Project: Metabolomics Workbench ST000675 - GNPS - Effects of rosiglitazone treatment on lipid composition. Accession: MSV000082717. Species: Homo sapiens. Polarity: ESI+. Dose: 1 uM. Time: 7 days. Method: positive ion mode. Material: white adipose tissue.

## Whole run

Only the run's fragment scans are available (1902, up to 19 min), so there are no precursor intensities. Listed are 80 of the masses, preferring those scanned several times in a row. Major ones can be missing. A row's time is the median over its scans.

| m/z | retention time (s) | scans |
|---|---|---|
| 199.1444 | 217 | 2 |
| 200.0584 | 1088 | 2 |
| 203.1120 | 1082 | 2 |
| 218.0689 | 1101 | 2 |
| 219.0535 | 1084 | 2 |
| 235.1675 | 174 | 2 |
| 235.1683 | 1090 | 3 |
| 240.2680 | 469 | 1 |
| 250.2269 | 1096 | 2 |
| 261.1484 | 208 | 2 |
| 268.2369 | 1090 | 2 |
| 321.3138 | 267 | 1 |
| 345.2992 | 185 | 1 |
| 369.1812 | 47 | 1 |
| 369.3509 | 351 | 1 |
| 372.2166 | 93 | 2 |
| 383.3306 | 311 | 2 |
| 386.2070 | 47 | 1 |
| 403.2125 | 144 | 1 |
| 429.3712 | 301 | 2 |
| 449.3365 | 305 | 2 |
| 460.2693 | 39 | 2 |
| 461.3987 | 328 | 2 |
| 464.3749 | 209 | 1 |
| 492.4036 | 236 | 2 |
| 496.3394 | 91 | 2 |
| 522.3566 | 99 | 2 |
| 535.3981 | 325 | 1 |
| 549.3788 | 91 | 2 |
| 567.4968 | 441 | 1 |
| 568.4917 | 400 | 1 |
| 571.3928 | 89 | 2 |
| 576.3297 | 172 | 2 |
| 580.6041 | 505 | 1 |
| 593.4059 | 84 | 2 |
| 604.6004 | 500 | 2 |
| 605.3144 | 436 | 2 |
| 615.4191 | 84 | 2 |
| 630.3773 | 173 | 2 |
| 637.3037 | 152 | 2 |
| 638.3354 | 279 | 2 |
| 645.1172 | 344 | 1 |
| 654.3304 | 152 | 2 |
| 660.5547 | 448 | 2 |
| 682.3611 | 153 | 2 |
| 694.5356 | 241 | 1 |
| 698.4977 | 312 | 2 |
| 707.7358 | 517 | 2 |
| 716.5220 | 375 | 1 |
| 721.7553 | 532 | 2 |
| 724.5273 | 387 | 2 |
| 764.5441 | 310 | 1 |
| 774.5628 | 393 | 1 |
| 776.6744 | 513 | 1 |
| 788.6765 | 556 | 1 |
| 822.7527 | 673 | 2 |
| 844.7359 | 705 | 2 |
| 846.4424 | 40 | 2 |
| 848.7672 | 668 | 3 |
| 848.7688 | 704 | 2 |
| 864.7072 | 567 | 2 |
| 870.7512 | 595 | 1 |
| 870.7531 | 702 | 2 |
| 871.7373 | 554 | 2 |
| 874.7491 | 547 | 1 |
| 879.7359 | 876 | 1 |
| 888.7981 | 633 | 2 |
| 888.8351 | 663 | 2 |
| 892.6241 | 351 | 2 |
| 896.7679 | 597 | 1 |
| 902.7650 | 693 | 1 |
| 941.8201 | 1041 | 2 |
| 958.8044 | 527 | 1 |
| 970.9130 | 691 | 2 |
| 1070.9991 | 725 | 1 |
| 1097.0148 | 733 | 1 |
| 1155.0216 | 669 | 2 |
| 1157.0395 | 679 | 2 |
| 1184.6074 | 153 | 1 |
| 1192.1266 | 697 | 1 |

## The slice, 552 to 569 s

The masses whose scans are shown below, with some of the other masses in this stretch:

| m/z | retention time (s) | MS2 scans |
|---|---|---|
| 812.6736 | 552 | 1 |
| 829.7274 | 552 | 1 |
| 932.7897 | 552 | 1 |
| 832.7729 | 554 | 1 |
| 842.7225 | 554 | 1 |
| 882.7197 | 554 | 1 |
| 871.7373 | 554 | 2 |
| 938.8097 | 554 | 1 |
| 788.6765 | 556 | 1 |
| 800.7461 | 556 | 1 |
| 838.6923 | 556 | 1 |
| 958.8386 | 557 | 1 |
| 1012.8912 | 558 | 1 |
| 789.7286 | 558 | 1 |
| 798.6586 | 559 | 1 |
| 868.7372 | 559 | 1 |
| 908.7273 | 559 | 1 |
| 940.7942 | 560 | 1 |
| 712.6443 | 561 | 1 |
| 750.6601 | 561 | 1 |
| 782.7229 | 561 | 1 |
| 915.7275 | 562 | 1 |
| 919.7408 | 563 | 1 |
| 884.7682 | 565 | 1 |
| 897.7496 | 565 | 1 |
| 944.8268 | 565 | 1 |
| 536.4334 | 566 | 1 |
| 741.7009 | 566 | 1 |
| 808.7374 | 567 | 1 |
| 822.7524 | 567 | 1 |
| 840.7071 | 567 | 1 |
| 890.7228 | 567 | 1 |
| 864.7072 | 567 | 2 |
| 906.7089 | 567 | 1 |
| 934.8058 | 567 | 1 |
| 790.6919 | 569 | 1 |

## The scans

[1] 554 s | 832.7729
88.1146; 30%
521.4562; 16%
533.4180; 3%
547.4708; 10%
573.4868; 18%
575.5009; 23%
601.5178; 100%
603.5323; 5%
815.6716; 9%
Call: Ion formula probably C53H102NO5+. Some main peaks are unassigned, so the spectrum may be mixed.

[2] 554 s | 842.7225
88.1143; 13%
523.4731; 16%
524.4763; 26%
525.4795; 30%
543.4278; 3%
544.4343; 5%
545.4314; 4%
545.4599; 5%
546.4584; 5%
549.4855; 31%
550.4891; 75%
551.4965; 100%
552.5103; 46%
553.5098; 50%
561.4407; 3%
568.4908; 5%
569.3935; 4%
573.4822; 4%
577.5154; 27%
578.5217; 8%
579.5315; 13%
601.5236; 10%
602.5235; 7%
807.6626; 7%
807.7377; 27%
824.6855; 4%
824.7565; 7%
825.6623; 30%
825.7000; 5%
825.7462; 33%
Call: Ion formula probably C51H97NNaO6+. This ion alone may not settle the call.

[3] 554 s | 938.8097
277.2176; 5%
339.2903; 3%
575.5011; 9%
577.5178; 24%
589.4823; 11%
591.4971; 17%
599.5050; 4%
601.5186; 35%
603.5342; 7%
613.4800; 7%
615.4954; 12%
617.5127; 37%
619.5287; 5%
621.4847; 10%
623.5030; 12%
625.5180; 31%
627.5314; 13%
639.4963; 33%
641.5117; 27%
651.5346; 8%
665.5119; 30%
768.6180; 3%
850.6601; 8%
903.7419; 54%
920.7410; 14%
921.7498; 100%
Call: Ion formula probably C60H108NO6+. Class: Glycerolipids.
Annotated peaks:
  m/z 277.2176 C18H29O2+
  m/z 575.5011 C37H67O4+
  m/z 577.5178 C37H69O4+
  m/z 589.4823 C37H65O5+
  m/z 591.4971 C37H67O5+
  m/z 599.5050 C39H67O4+
  m/z 601.5186 C39H69O4+
  m/z 603.5342 C39H71O4+
  m/z 613.4800 C39H65O5+
  m/z 615.4954 C39H67O5+
  m/z 617.5127 C39H69O5+
  m/z 619.5287 C39H71O5+
  m/z 623.5030 C41H67O4+
  m/z 625.5180 C41H69O4+
  m/z 639.4963 C41H67O5+
  m/z 641.5117 C41H69O5+
  m/z 651.5346 C43H71O4+

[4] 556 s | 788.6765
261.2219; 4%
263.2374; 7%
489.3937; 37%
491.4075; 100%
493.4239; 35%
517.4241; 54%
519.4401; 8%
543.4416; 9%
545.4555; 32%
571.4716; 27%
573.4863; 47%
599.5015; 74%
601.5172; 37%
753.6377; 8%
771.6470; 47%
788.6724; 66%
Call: Level 3: TG 46:4 | C49H86O6 | [M+NH4]+.
Annotated peaks:
  m/z 261.2219 C18H29O+
  m/z 263.2374 C18H31O+
  m/z 489.3937 C31H53O4+
  m/z 491.4075 C31H55O4+
  m/z 493.4239 C31H57O4+
  m/z 517.4241 C33H57O4+
  m/z 519.4401 C33H59O4+
  m/z 543.4416 C35H59O4+
  m/z 545.4555 C35H61O4+
  m/z 571.4716 C37H63O4+
  m/z 573.4863 C37H65O4+
  m/z 599.5015 C39H67O4+ loss of C10H23NO2
  m/z 601.5172 C39H69O4+ loss of C10H21NO2
  m/z 753.6377 C49H85O5+ loss of H2O + NH3
  m/z 771.6470 C49H87O6+ loss of NH3
  m/z 788.6724 precursor

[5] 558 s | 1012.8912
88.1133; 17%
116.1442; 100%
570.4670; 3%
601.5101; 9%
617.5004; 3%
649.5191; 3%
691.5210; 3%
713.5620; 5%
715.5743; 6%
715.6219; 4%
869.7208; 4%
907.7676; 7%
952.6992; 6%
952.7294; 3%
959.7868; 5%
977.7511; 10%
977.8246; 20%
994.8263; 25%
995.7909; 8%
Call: Low-mass fragments fit 116.1442 C7H18N+, 88.1133 C5H14N+.

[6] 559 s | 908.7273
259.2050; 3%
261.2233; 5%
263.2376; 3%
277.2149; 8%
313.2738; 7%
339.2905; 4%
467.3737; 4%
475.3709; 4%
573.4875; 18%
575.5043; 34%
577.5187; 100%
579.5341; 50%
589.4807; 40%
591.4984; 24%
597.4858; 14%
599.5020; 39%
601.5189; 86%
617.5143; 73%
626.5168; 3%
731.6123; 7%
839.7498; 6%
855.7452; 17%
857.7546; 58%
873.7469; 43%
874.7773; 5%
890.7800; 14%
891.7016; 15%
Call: Ion formula probably C57H98NO7+. A better scan would help confirm this.
Annotated peaks:
  m/z 261.2233 C18H29O+
  m/z 277.2149 C18H29O2+
  m/z 313.2738 C19H37O3+
  m/z 573.4875 C37H65O4+
  m/z 575.5043 C37H67O4+
  m/z 577.5187 C37H69O4+
  m/z 579.5341 C37H71O4+
  m/z 589.4807 C37H65O5+
  m/z 591.4984 C37H67O5+
  m/z 597.4858 C39H65O4+
  m/z 599.5020 C39H67O4+
  m/z 601.5189 C39H69O4+
  m/z 617.5143 C39H69O5+

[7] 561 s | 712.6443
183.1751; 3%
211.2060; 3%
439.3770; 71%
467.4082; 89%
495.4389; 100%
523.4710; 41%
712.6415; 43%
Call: Level 3: TG 40:0 | C43H82O6 | [M+NH4]+.
Annotated peaks:
  m/z 439.3770 C27H51O4+
  m/z 467.4082 C29H55O4+
  m/z 495.4389 C31H59O4+
  m/z 523.4710 C33H63O4+ loss of C10H23NO2
  m/z 712.6415 precursor

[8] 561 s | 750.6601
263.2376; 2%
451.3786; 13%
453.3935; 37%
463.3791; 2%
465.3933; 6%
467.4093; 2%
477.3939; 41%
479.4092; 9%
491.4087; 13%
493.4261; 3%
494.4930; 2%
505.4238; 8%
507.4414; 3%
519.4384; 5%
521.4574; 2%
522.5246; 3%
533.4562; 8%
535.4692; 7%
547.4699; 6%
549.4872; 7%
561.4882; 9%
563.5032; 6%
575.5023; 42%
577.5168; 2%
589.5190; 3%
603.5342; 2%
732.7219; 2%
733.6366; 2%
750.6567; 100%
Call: [M+NH4]+ of TG 43:2, C46H84O6 (rule-based lipid annotation).
Annotated peaks:
  m/z 263.2376 C18H31O+
  m/z 451.3786 C28H51O4+
  m/z 453.3935 C28H53O4+
  m/z 463.3791 C29H51O4+
  m/z 465.3933 C29H53O4+
  m/z 477.3939 C30H53O4+
  m/z 479.4092 C30H55O4+
  m/z 491.4087 C31H55O4+
  m/z 493.4261 C31H57O4+
  m/z 494.4930 C32H64NO2+
  m/z 505.4238 C32H57O4+
  m/z 507.4414 C32H59O4+
  m/z 519.4384 C33H59O4+
  m/z 521.4574 C33H61O4+
  m/z 522.5246 C34H68NO2+
  m/z 533.4562 C34H61O4+
  m/z 547.4699 C35H63O4+
  m/z 549.4872 C35H65O4+
  m/z 561.4882 C36H65O4+ loss of C10H23NO2
  m/z 563.5032 C36H67O4+ loss of C10H21NO2
  m/z 575.5023 C37H67O4+ loss of C9H21NO2
  m/z 577.5168 C37H69O4+ loss of C9H19NO2
  m/z 589.5190 C38H69O4+ loss of C8H19NO2
  m/z 733.6366 C46H85O6+ loss of NH3
  m/z 750.6567 precursor

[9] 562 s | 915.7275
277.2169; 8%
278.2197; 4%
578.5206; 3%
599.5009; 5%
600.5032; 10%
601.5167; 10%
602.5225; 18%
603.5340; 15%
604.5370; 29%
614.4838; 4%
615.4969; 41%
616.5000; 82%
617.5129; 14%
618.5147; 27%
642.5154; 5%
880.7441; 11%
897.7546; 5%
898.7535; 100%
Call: Ion formula probably C59H96NO6+. The selected precursor is its M+1 isotope peak.

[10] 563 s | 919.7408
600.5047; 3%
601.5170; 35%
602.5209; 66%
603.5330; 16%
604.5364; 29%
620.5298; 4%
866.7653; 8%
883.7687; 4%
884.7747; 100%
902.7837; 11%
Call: Ion formula C57H100NaO7+; adduct and structure open. This ion alone may not settle the call.

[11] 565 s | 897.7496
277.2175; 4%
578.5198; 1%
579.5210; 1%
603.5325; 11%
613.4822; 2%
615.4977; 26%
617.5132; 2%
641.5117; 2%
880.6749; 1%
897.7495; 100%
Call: Ion formula probably C57H101O7+. This ion alone may not settle the call.
Annotated peaks:
  m/z 277.2175 C18H29O2+
  m/z 603.5325 C39H71O4+
  m/z 613.4822 C39H65O5+
  m/z 615.4977 C39H67O5+
  m/z 617.5132 C39H69O5+
  m/z 641.5117 C41H69O5+
  m/z 897.7495 precursor

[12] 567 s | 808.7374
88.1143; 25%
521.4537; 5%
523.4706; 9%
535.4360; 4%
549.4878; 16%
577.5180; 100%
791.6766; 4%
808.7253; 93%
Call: Ion C50H98NO6+, likely [M+NH4]+ of C50H94O6; structure open. Class: Glycerolipids.
Annotated peaks:
  m/z 523.4706 C33H63O4+
  m/z 549.4878 C35H65O4+
  m/z 577.5180 C37H69O4+

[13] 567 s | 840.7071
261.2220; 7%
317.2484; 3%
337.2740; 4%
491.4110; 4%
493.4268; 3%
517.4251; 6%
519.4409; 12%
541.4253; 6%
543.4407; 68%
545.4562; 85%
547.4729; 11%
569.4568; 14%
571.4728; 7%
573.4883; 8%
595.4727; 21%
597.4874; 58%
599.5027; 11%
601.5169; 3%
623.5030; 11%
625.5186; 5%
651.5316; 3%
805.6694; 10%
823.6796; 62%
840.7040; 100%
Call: [M+NH4]+ of TG 50:6, C53H90O6 (rule-based lipid annotation). Sum composition; the individual chains are not resolved.
Annotated peaks:
  m/z 261.2220 C18H29O+
  m/z 337.2740 C21H37O3+
  m/z 491.4110 C31H55O4+
  m/z 517.4251 C33H57O4+
  m/z 519.4409 C33H59O4+
  m/z 541.4253 C35H57O4+
  m/z 543.4407 C35H59O4+
  m/z 545.4562 C35H61O4+
  m/z 547.4729 C35H63O4+
  m/z 569.4568 C37H61O4+
  m/z 571.4728 C37H63O4+
  m/z 573.4883 C37H65O4+
  m/z 595.4727 C39H63O4+
  m/z 597.4874 C39H65O4+
  m/z 599.5027 C39H67O4+
  m/z 623.5030 C41H67O4+
  m/z 625.5186 C41H69O4+
  m/z 805.6694 C53H89O5+ loss of H2O + NH3
  m/z 823.6796 C53H91O6+ loss of NH3
  m/z 840.7040 precursor

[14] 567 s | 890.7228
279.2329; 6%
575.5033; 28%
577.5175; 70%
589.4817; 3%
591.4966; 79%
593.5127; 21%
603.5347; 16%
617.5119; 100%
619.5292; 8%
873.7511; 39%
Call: Ion formula probably C57H96NO6+.
Annotated peaks:
  m/z 279.2329 C18H31O2+
  m/z 575.5033 C37H67O4+
  m/z 577.5175 C37H69O4+
  m/z 591.4966 C37H67O5+
  m/z 593.5127 C37H69O5+
  m/z 603.5347 C39H71O4+
  m/z 617.5119 C39H69O5+
  m/z 619.5292 C39H71O5+

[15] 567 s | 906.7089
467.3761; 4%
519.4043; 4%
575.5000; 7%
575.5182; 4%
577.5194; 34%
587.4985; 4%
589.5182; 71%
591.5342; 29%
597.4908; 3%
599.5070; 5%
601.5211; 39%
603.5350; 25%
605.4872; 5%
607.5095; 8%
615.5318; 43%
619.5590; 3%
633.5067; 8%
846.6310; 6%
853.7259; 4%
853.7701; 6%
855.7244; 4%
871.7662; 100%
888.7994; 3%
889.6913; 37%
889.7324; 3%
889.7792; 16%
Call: Ion formula C55H97NNaO7+; adduct and structure open. This ion alone may not settle the call.
Annotated peaks:
  m/z 575.5000 C35H68NaO4+
  m/z 599.5070 C39H67O4+
  m/z 853.7259 C55H97O6+ loss of NNaO
  m/z 889.6913 C55H94NaO7+ loss of NH3

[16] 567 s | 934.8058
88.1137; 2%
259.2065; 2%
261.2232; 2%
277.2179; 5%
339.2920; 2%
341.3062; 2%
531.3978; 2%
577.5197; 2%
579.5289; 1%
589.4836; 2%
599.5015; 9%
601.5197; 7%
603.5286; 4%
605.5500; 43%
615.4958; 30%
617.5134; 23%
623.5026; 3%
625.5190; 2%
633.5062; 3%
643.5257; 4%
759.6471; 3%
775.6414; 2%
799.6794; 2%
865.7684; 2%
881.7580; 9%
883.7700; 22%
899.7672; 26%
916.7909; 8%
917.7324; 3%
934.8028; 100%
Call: Ion formula C57H108NO8+; adduct and structure open.
Annotated peaks:
  m/z 259.2065 C18H27O+
  m/z 261.2232 C18H29O+
  m/z 277.2179 C18H29O2+
  m/z 339.2920 C21H39O3+
  m/z 589.4836 C37H65O5+
  m/z 601.5197 C39H69O4+
  m/z 605.5500 C39H73O4+
  m/z 617.5134 C39H69O5+
  m/z 633.5062 C39H69O6+
  m/z 759.6471 C48H87O6+ loss of C9H21NO2
  m/z 775.6414 C48H87O7+ loss of C9H21NO
  m/z 881.7580 C57H101O6+ loss of 2 H2O + NH3
  m/z 883.7700 C56H101NO6+•
  m/z 899.7672 C57H103O7+ loss of H2O + NH3
  m/z 934.8028 precursor

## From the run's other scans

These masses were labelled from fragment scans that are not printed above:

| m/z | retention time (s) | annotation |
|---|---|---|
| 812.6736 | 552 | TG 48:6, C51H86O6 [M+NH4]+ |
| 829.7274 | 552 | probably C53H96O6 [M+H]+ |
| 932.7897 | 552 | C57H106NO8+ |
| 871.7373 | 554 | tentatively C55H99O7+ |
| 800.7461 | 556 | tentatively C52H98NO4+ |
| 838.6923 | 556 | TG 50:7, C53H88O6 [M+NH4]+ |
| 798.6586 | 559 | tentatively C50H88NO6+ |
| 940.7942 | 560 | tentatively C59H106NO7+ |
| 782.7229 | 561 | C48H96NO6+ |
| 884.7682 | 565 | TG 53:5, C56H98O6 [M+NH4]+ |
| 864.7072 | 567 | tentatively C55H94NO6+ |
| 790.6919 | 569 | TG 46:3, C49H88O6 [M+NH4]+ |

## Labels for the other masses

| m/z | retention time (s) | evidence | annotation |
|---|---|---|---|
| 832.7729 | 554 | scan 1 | tentatively C53H102NO5+ (the spectrum may be mixed) |
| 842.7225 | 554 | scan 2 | tentatively C51H97NNaO6+ |
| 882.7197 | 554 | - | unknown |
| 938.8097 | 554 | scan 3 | tentatively C60H108NO6+ |
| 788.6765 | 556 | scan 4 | TG 46:4, C49H86O6 [M+NH4]+ |
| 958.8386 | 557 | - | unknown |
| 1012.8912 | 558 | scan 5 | unknown |
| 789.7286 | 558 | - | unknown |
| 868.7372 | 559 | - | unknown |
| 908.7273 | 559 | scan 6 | tentatively C57H98NO7+ |
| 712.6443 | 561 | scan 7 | TG 40:0, C43H82O6 [M+NH4]+ |
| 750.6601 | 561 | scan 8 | TG 43:2, C46H84O6 [M+NH4]+ |
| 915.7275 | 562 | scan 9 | perhaps an isotope peak of C59H96NO6+ |
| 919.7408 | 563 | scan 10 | probably C57H100NaO7+ |
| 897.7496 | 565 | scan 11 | tentatively C57H101O7+ |
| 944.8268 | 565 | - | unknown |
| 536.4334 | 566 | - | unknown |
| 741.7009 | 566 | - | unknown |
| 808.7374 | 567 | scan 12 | probably C50H94O6 [M+NH4]+ |
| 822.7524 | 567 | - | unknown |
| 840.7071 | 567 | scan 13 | TG 50:6, C53H90O6 [M+NH4]+ |
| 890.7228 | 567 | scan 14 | tentatively C57H96NO6+ |
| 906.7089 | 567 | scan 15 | probably C55H97NNaO7+ |
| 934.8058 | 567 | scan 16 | C57H108NO8+ |